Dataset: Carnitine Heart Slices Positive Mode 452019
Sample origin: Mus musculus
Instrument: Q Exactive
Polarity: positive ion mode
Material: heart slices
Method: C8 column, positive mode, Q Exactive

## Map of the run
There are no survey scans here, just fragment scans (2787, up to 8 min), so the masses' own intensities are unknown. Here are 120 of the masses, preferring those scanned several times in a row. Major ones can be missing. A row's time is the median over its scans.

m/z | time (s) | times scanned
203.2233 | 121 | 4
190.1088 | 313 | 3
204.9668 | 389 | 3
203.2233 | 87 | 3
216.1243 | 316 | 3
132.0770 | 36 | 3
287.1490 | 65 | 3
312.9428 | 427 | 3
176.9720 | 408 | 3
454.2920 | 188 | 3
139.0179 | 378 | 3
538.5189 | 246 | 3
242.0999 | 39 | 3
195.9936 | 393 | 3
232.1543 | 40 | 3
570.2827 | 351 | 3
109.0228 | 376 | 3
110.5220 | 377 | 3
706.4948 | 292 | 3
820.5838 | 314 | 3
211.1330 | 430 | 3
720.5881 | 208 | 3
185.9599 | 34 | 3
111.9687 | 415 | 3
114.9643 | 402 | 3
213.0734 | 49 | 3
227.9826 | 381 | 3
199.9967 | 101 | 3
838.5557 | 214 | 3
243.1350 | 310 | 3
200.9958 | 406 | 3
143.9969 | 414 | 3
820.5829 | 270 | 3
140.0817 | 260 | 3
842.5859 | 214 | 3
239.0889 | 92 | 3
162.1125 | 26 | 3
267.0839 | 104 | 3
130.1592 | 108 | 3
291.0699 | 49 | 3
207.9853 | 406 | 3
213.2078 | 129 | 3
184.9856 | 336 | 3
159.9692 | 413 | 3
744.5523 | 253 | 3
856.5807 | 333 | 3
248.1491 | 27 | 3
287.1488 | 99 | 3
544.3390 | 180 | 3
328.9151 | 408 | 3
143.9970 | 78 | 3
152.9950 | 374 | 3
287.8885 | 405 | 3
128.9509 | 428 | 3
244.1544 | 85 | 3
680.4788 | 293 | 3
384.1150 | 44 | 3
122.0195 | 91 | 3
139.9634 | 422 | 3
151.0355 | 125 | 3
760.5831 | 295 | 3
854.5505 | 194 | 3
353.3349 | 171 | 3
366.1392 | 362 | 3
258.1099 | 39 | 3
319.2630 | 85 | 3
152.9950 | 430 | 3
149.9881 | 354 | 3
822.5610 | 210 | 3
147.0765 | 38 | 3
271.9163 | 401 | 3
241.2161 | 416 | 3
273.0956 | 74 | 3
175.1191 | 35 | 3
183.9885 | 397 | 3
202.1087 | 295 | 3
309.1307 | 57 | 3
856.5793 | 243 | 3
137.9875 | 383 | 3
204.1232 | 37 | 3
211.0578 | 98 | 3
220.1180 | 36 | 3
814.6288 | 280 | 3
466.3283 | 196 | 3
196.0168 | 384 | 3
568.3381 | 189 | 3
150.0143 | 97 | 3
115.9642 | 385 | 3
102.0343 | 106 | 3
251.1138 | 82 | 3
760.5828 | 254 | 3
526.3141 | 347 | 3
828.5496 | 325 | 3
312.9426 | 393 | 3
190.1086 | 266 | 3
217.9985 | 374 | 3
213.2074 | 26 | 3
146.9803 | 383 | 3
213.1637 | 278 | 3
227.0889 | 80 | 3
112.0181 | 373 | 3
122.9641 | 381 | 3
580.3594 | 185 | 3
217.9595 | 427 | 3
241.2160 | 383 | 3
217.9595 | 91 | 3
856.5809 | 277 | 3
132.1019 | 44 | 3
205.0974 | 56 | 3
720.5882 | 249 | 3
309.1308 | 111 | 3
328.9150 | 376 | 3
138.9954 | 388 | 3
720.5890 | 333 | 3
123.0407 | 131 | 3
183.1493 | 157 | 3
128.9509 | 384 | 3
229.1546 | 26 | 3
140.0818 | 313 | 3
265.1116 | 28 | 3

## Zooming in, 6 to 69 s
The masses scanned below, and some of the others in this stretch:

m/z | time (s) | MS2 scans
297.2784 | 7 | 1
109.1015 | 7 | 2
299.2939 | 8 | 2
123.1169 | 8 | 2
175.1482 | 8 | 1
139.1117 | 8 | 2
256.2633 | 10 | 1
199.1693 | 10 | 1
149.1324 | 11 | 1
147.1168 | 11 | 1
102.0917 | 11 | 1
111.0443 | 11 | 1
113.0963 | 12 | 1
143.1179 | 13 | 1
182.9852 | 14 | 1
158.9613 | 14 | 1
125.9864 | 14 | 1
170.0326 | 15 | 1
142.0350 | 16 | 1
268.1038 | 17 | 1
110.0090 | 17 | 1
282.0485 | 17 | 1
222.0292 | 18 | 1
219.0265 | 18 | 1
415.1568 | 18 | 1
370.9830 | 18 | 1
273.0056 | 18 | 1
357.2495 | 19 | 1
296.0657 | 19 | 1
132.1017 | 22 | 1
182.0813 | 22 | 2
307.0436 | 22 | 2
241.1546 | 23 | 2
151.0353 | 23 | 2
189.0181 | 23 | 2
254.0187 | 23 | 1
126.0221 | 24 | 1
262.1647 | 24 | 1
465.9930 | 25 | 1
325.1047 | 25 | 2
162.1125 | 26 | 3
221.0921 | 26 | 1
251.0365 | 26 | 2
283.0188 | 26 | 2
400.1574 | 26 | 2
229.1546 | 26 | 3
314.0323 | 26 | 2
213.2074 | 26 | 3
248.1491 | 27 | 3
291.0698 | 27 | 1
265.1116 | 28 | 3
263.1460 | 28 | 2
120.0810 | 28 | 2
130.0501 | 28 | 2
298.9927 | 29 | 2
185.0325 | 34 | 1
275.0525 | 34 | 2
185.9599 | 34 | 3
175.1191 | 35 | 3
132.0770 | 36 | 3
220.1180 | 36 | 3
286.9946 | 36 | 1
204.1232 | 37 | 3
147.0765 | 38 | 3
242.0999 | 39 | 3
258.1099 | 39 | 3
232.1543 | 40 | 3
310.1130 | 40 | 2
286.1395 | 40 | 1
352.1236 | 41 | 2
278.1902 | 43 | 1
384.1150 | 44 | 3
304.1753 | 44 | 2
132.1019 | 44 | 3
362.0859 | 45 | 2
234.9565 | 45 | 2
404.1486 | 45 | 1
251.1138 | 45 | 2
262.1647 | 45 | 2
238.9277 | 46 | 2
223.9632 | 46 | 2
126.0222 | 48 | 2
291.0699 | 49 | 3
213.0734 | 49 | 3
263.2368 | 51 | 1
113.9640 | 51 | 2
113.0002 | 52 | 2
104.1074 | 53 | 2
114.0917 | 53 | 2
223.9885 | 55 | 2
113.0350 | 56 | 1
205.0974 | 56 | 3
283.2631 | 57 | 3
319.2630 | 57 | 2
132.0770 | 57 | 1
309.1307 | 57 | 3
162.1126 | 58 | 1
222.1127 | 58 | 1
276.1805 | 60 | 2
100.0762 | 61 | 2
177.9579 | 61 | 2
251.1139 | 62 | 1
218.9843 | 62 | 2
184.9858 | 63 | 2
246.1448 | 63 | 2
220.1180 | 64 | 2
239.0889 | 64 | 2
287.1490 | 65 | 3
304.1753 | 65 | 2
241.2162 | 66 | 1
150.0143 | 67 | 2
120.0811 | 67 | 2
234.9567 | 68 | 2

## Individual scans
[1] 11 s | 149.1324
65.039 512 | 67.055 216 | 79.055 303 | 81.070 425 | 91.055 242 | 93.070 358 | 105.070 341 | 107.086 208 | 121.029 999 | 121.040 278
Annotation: Composition C11H17+; not identified further.
Annotated peaks: 65.039 C5H5+ (loss of C6H12) | 67.055 C5H7+ (loss of C6H10) | 79.055 C6H7+ (loss of C5H10) | 81.070 C6H9+ (loss of C5H8) | 91.055 C7H7+ (loss of C4H10) | 93.070 C7H9+ (loss of C4H8) | 105.070 C8H9+ (loss of C3H8) | 107.086 C8H11+ (loss of C3H6)

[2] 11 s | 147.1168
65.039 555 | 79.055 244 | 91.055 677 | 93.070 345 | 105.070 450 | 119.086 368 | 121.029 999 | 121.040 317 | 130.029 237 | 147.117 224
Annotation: Composition C11H15+; not identified further.
Annotated peaks: 65.039 C5H5+ (loss of C6H10) | 79.055 C6H7+ (loss of C5H8) | 91.055 C7H7+ (loss of C4H8) | 93.070 C7H9+ (loss of C4H6) | 105.070 C8H9+ (loss of C3H6) | 119.086 C9H11+ (loss of C2H4) | 147.117 precursor

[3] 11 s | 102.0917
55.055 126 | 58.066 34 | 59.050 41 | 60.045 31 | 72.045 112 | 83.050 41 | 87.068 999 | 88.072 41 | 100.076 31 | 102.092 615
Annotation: Best ion formula, uncertain: C5H12NO+.
Annotated peaks: 55.055 C4H7+ (loss of CH5NO) | 59.050 C3H7O+ (loss of C2H5N) | 72.045 C3H6NO+ (loss of C2H6) | 102.092 precursor

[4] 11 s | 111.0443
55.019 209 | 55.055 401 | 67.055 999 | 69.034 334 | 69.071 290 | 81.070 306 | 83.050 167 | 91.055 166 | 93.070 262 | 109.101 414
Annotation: C6H7O2+; most likely C6H6O2 as [M+H]+. No structure assigned.
Candidates for C6H6O2 [M+H]+, with the chance of each: Hydroquinone, Oc1ccc(O)cc1 16% | Catechol, Oc1ccccc1O 5% | Resorcinol, Oc1cccc(O)c1 4% | not listed 75%
Annotated peaks: 55.019 C3H3O+ (loss of C3H4O) | 55.055 C4H7+ (loss of C2O2) | 67.055 C5H7+ (loss of CO2) | 69.034 C4H5O+ (loss of C2H2O) | 83.050 C5H7O+ (loss of CO)

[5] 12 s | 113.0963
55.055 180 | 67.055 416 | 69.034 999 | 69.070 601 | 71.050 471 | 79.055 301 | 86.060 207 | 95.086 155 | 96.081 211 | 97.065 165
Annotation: C7H13O+; most likely C7H12O as [M+H]+. No structure assigned.
Annotated peaks: 55.055 C4H7+ (loss of C3H6O) | 67.055 C5H7+ (loss of C2H6O) | 69.034 C4H5O+ (loss of C3H8) | 69.070 C5H9+ (loss of C2H4O) | 71.050 C4H7O+ (loss of C3H6) | 79.055 C6H7+ | 95.086 C7H11+ (loss of H2O) | 97.065 C6H9O+ (loss of CH4)

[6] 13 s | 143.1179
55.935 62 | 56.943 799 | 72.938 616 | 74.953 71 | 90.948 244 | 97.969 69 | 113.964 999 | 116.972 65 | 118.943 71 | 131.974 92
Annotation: Reads as inorganic or metal-containing ion.

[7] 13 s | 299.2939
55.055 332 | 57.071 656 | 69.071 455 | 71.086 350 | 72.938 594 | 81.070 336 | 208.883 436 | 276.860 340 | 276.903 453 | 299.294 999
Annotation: C19H39O2+; most likely C19H38O2 as [M+H]+. No structure assigned. Much of the strong signal is not assigned to this ion.

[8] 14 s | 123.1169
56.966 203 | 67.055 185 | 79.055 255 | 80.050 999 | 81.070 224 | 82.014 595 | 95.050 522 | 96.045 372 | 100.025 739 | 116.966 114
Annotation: Composition C9H15+; not identified further. This scan alone may not settle the call.

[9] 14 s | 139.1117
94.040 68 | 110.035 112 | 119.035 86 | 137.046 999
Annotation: Best ion formula, uncertain: C9H15O+. This scan alone may not settle the call. Much of the strong signal is not assigned to this ion.

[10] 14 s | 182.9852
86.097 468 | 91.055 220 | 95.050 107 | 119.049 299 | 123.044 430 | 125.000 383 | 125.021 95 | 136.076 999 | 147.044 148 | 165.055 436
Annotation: Likely iron adduct ion: FeC5H7N2O2+. This scan alone may not settle the call.

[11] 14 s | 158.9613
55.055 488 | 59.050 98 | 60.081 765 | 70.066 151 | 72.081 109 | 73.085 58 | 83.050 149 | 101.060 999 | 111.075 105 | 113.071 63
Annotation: Reads as salt cluster ion. This scan alone may not settle the call.

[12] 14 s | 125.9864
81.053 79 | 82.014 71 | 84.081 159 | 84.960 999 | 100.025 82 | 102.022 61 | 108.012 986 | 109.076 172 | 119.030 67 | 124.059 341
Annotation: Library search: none. Formula: undetermined.

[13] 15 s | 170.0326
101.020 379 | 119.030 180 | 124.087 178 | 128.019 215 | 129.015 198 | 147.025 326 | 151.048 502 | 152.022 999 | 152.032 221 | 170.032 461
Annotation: Best ion formula, uncertain: C4H9KN3O2+. This ion alone may not settle the call. Much of the strong signal is not assigned to this ion.

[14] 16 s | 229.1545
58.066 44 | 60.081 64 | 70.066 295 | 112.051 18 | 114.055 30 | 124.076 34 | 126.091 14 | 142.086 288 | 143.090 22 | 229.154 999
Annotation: [M]+ of C11H21N2O3; best candidate, uncertain: Tmap, CC(C(=O)N1CCCC1C(=O)[O-])[N+](C)(C)C. Likely class: Carboxylic acids and derivatives.
Candidates for C11H20N2O3 [M]+, with the chance of each: Tmap, CC(C(=O)N1CCCC1C(=O)[O-])[N+](C)(C)C 70% | not listed 30%
Annotated peaks: 58.066 C3H8N+ | 60.081 C3H10N+ | 70.066 C4H8N+ | 114.055 C5H8NO2+ | 124.076 C7H10NO+ | 126.091 C7H12NO+ | 142.086 C7H12NO2+ (loss of C4H9NO) | 229.154 precursor

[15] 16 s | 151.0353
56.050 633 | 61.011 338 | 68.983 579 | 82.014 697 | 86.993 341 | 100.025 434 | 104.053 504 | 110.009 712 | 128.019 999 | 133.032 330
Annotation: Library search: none. Formula: undetermined.

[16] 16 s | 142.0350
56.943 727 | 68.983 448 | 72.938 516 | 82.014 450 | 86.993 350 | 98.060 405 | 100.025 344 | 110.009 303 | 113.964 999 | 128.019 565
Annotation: Reads as inorganic or metal-containing ion. This scan alone may not settle the call.

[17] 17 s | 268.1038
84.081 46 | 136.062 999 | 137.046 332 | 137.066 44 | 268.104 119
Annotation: [M+H]+ of C10H13N5O4; best candidate, uncertain: Adenosine, Nc1ncnc2c1ncn2C1OC(CO)C(O)C1O.
Candidates for C10H13N5O4 [M+H]+, with the chance of each: Adenosine, Nc1ncnc2c1ncn2C1OC(CO)C(O)C1O 70% | not listed 30%
Annotated peaks: 84.081 C5H10N+ | 136.062 C5H6N5+ | 137.046 C5H5N4O+ | 268.104 precursor

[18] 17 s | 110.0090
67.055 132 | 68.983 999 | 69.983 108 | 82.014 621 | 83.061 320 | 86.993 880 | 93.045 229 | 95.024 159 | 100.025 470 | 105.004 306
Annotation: Likely magnesium adduct ion: MgC3H4NO2+.

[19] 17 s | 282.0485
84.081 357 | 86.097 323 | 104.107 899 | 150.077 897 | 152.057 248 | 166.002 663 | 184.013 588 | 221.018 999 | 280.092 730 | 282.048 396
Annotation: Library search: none. Formula: undetermined.

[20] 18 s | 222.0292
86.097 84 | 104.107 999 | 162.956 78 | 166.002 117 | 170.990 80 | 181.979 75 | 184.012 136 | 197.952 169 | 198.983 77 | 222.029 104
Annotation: Likely Phosphocholine, C[N+](C)(C)CCOP(=O)([O-])O (C5H14NO4P, [M+K]+).
Candidates for C5H14NO4P [M+K]+, with the chance of each: Phosphocholine, C[N+](C)(C)CCOP(=O)([O-])O 76% | not listed 24%
Annotated peaks: 86.097 C5H12N+ | 104.107 C5H14NO+ choline | 162.956 C2H5KO4P+ (loss of C3H9N) | 222.029 precursor

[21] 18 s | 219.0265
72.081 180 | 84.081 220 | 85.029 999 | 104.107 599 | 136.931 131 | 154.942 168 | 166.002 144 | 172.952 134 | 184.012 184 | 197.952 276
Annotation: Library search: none. Formula: undetermined. By mass alone: 85.029 C4H5O2+.

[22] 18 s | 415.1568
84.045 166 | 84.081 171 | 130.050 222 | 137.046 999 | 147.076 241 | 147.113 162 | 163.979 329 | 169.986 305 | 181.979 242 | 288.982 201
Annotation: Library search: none. Formula: undetermined. By mass alone: 147.113 C6H15N2O2+, 147.076 C5H11N2O3+, 130.050 C5H8NO3+, 84.081 C5H10N+, 84.045 C4H6NO+.

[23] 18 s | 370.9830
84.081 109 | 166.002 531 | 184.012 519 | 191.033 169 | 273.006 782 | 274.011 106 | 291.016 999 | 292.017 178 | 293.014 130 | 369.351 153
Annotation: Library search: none. Tentative formulas, best first: C14H9Cl2N2O6+, score 0.14. By mass alone: 84.081 C5H10N+.

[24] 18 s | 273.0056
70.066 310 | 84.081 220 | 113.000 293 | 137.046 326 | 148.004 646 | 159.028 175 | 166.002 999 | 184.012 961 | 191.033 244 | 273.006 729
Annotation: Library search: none. Formula: undetermined. By mass alone: 70.066 C4H8N+.

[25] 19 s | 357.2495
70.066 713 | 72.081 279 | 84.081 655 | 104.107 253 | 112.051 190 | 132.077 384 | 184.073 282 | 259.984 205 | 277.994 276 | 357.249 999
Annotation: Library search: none. Tentative formulas, best first: C17H33N4O4+, score 0.18. By mass alone: 112.051 C4H6N3O+, 104.107 C5H14NO+, 84.081 C5H10N+, 72.081 C4H10N+, 70.066 C4H8N+.

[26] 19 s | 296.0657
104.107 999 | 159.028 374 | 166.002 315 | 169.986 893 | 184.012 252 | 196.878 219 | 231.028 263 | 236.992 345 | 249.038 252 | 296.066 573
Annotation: Likely Glycero-3-phosphocholine, C[N+](C)(C)CCOP(=O)([O-])OCC(O)CO (C8H20NO6P, [M+K]+).

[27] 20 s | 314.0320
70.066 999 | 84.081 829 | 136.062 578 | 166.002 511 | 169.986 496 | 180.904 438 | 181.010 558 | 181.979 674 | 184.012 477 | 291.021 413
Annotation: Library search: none. Formula: undetermined. By mass alone: 84.081 C5H10N+, 70.066 C4H8N+.

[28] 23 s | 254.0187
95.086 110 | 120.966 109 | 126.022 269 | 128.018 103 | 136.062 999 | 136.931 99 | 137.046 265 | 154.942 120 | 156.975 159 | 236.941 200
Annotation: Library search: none. Formula: undetermined.

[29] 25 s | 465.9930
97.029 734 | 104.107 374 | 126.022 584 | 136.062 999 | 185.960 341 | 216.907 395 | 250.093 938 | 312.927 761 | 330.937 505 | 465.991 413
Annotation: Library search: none. Formula: undetermined. By mass alone: 104.107 C5H14NO+, 97.029 C5H5O2+.

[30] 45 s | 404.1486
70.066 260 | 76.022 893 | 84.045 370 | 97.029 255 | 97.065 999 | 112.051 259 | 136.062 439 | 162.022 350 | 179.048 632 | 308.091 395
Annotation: Best ion formula, uncertain: C16H26N3O7S+.
Annotated peaks: 70.066 C4H8N+ | 76.022 C2H6NS+ | 84.045 C4H6NO+ | 97.029 C5H5O2+ | 97.065 C6H9O+ | 112.051 C4H6N3O+ | 136.062 C4H10NO4+ | 162.022 C5H8NO3S+ | 179.048 C5H11N2O3S+ | 308.091 C10H18N3O6S+ (loss of C6H8O)

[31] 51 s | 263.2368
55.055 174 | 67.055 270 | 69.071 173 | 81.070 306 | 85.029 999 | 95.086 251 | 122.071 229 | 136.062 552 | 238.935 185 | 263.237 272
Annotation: Composition C18H31O+; not identified further.
Annotated peaks: 55.055 C4H7+ | 67.055 C5H7+ | 69.071 C5H9+ | 81.070 C6H9+ | 95.086 C7H11+ | 263.237 precursor

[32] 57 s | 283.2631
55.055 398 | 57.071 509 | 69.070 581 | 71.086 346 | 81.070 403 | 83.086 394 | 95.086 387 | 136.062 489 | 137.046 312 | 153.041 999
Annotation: Composition C18H35O2+; not identified further.
Annotated peaks: 55.055 C4H7+ | 57.071 C4H9+ | 69.070 C5H9+ | 71.086 C5H11+ | 81.070 C6H9+ | 83.086 C6H11+ | 95.086 C7H11+

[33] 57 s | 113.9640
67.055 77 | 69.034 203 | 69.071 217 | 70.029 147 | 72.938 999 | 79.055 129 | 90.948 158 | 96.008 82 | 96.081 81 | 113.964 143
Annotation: Likely iron adduct ion: FeC2H4NO+. This scan alone may not settle the call.

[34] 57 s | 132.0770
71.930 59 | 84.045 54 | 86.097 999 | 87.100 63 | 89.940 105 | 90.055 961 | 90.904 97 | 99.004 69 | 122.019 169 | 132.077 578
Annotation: Composition C4H10N3O2+; not identified further. Possibly formed in the source.

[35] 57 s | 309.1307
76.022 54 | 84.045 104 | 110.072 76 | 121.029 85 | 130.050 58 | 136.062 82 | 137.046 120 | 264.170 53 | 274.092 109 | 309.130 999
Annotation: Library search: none. Formula: undetermined. By mass alone: 130.050 C5H8NO3+, 110.072 C5H8N3+, 84.045 C4H6NO+.

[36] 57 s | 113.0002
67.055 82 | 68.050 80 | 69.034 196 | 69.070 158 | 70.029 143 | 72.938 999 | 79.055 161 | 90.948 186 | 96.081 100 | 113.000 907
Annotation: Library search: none. Formula: undetermined.

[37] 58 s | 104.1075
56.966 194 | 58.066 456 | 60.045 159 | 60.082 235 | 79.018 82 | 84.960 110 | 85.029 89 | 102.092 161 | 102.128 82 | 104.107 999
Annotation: Best ion formula, uncertain: C5H14NO+. Possibly formed in the source.

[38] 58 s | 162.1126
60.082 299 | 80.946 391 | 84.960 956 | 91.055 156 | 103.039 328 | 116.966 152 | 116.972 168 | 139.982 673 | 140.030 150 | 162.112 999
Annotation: Composition C7H16NO3+; not identified further. This scan alone may not settle the call. Much of the strong signal is not assigned to this ion.

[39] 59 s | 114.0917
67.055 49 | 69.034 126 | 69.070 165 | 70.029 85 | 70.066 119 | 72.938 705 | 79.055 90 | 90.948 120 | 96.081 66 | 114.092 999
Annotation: C6H12NO+; most likely C6H11NO as [M+H]+. No structure assigned.

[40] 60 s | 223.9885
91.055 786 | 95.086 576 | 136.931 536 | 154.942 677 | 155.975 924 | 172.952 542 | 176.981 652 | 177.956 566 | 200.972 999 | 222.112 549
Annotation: Reads as inorganic or metal-containing ion. This scan alone may not settle the call.

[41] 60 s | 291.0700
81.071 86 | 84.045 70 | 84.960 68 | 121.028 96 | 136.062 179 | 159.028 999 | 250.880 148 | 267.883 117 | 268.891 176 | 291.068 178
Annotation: Best ion formula, uncertain: C10H12N4NaO5+.
Candidates for C10H12N4O5 [M+Na]+, with the chance of each: Inosine, O=c1nc[nH]c2c1ncn2C1OC(CO)C(O)C1O 36% | not listed 64%
Annotated peaks: 81.071 C6H9+ | 84.045 C4H6NO+ | 121.028 C7H5O2+ | 159.028 C5H4N4NaO+ | 291.068 precursor

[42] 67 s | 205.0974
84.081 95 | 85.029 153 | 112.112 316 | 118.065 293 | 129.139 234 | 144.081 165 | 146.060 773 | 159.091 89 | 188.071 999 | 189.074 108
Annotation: Likely Tryptophan, NC(Cc1c[nH]c2ccccc12)C(=O)O (C11H12N2O2, [M+H]+).
Candidates for C11H12N2O2 [M+H]+, with the chance of each: Tryptophan, NC(Cc1c[nH]c2ccccc12)C(=O)O 80% | not listed 20%
Annotated peaks: 84.081 C5H10N+ | 85.029 C4H5O2+ | 118.065 C8H8N+ (*c1c[nH]c2ccccc12) | 144.081 C10H10N+ (loss of CH3NO2) | 146.060 C9H8NO+ (loss of C2H5NO) | 159.091 C10H11N2+ tryptophan immonium | 188.071 C11H10NO2+ (loss of NH3)

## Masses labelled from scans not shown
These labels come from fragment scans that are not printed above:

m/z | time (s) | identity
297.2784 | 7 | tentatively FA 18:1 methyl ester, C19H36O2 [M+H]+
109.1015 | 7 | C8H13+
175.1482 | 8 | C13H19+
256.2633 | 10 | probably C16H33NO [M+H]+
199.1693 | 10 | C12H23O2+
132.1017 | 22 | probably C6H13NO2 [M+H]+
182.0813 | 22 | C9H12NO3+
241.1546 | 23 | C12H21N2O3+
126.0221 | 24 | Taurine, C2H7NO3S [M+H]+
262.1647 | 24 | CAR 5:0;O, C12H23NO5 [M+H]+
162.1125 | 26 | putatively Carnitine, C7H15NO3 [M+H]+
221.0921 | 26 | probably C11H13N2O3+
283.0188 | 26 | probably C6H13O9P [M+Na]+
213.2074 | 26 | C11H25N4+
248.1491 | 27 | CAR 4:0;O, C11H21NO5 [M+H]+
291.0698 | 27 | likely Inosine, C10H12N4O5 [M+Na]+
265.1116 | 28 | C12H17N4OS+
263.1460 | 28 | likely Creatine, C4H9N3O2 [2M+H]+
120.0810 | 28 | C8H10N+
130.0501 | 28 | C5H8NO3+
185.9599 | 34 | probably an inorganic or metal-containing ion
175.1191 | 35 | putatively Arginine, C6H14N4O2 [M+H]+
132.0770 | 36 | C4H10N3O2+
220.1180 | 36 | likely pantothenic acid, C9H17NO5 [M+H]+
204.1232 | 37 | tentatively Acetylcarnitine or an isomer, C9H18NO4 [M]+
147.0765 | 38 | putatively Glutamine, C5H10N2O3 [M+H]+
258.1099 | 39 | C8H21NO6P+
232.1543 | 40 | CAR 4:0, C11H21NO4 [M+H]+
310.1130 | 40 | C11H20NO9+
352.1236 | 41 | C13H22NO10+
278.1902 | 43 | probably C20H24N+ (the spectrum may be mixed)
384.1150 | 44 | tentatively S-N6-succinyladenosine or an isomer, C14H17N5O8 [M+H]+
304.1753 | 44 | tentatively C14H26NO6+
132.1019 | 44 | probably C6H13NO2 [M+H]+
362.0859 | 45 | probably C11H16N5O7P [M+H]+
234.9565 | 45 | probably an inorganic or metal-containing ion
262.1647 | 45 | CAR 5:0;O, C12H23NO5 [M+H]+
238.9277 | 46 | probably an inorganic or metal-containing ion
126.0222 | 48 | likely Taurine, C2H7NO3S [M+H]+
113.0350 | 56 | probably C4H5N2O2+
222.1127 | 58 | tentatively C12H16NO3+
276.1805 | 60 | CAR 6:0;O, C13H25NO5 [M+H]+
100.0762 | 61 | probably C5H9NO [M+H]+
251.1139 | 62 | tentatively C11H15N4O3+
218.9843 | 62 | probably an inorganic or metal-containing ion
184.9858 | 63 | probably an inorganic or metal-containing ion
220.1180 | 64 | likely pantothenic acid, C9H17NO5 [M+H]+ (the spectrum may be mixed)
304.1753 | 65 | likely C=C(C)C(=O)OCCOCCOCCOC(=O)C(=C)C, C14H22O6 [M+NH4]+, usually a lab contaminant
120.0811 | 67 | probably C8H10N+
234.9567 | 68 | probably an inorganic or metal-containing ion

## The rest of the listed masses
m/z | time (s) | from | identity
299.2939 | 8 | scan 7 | probably C19H38O2 [M+H]+ (the spectrum may be mixed)
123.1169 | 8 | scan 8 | probably C9H15+
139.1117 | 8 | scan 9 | tentatively C9H15O+ (the spectrum may be mixed)
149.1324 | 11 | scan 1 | C11H17+
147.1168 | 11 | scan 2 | C11H15+
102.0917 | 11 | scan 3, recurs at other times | tentatively C5H12NO+ (perhaps background, or a peak's tail)
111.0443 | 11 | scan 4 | probably C6H6O2 [M+H]+
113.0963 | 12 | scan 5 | probably C7H12O [M+H]+
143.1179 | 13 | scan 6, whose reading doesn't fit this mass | not assigned
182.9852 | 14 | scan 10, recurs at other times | probably an iron adduct ion (perhaps background, or a peak's tail)
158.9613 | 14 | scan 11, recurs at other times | probably a salt cluster ion (perhaps background, or a peak's tail)
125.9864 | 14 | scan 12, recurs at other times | not assigned (perhaps background, or a peak's tail)
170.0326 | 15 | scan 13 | tentatively C4H9KN3O2+ (the spectrum may be mixed)
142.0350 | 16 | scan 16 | probably an inorganic or metal-containing ion
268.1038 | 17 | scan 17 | tentatively Adenosine, C10H13N5O4 [M+H]+
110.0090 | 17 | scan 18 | probably a magnesium adduct ion
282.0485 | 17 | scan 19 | not assigned
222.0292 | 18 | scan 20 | likely Phosphocholine, C5H14NO4P [M+K]+
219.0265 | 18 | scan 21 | not assigned
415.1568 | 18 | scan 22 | not assigned
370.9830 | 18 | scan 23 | not assigned
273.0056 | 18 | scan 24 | not assigned
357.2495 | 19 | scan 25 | not assigned
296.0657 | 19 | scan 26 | likely Glycero-3-phosphocholine, C8H20NO6P [M+K]+
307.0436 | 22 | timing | probably [M+K]+ of the molecule that gives 291.0698 (likely Inosine)
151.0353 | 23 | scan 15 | not assigned
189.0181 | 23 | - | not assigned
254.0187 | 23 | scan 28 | not assigned
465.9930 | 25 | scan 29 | not assigned
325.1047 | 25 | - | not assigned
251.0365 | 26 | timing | probably [2M+H]+ of the molecule that gives 126.0221 (Taurine)
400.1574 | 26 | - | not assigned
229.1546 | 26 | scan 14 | tentatively Tmap, C11H21N2O3 [M]+
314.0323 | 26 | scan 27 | not assigned
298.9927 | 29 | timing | probably [M+K]+ of the molecule that gives 283.0188 (C6H13O9P)
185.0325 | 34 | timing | probably [M+K]+ of the molecule that gives 147.0765 (putatively Glutamine)
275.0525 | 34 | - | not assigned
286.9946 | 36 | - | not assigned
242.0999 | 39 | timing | probably [M+Na]+ of the molecule that gives 220.1180 (likely pantothenic acid)
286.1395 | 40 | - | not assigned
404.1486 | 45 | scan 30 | tentatively C16H26N3O7S+
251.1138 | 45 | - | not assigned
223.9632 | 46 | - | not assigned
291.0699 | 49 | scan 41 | tentatively C10H12N4NaO5+
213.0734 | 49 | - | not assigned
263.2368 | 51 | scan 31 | C18H31O+
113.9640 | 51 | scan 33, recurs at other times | probably an iron adduct ion (perhaps background, or a peak's tail)
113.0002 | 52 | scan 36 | not assigned
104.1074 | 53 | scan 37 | tentatively C5H14NO+
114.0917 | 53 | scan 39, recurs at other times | probably C6H11NO [M+H]+ (perhaps background, or a peak's tail)
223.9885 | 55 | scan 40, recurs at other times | probably an inorganic or metal-containing ion (perhaps background, or a peak's tail)
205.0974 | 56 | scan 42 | likely Tryptophan, C11H12N2O2 [M+H]+
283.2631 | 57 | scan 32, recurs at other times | C18H35O2+ (perhaps background, or a peak's tail)
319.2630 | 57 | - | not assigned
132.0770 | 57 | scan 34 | probably C4H10N3O2+
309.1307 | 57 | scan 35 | not assigned
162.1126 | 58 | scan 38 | probably C7H16NO3+ (the spectrum may be mixed)
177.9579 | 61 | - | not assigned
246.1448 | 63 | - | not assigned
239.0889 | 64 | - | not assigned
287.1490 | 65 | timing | probably [M+H]+ of the molecule that gives 304.1753 (likely C=C(C)C(=O)OCCOCCOCCOC(=O)C(=C)C), usually a lab contaminant
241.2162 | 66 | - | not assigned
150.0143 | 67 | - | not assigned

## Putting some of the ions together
- At 24 s, 2 masses probably come from one molecule, Taurine (C2H7NO3S): 126.0221 [M+H]+ and 251.0365 [2M+H]+.
- At 26 s, 2 masses probably come from one molecule, C6H13O9P: 283.0188 [M+Na]+ and 298.9927 [M+K]+.
- At 27 s, 2 masses probably come from one molecule, likely Inosine (C10H12N4O5): 291.0698 [M+Na]+ and 307.0436 [M+K]+.
- At 36 s, 2 masses probably come from one molecule, likely pantothenic acid (C9H17NO5): 220.1180 [M+H]+ and 242.0999 [M+Na]+.
- At 38 s, 2 masses probably come from one molecule, putatively Glutamine (C5H10N2O3): 147.0765 [M+H]+ and 185.0325 [M+K]+.
- At 65 s, 2 masses probably come from one molecule, likely C=C(C)C(=O)OCCOCCOCCOC(=O)C(=C)C (C14H22O6), usually a lab contaminant: 304.1753 [M+NH4]+ and 287.1490 [M+H]+.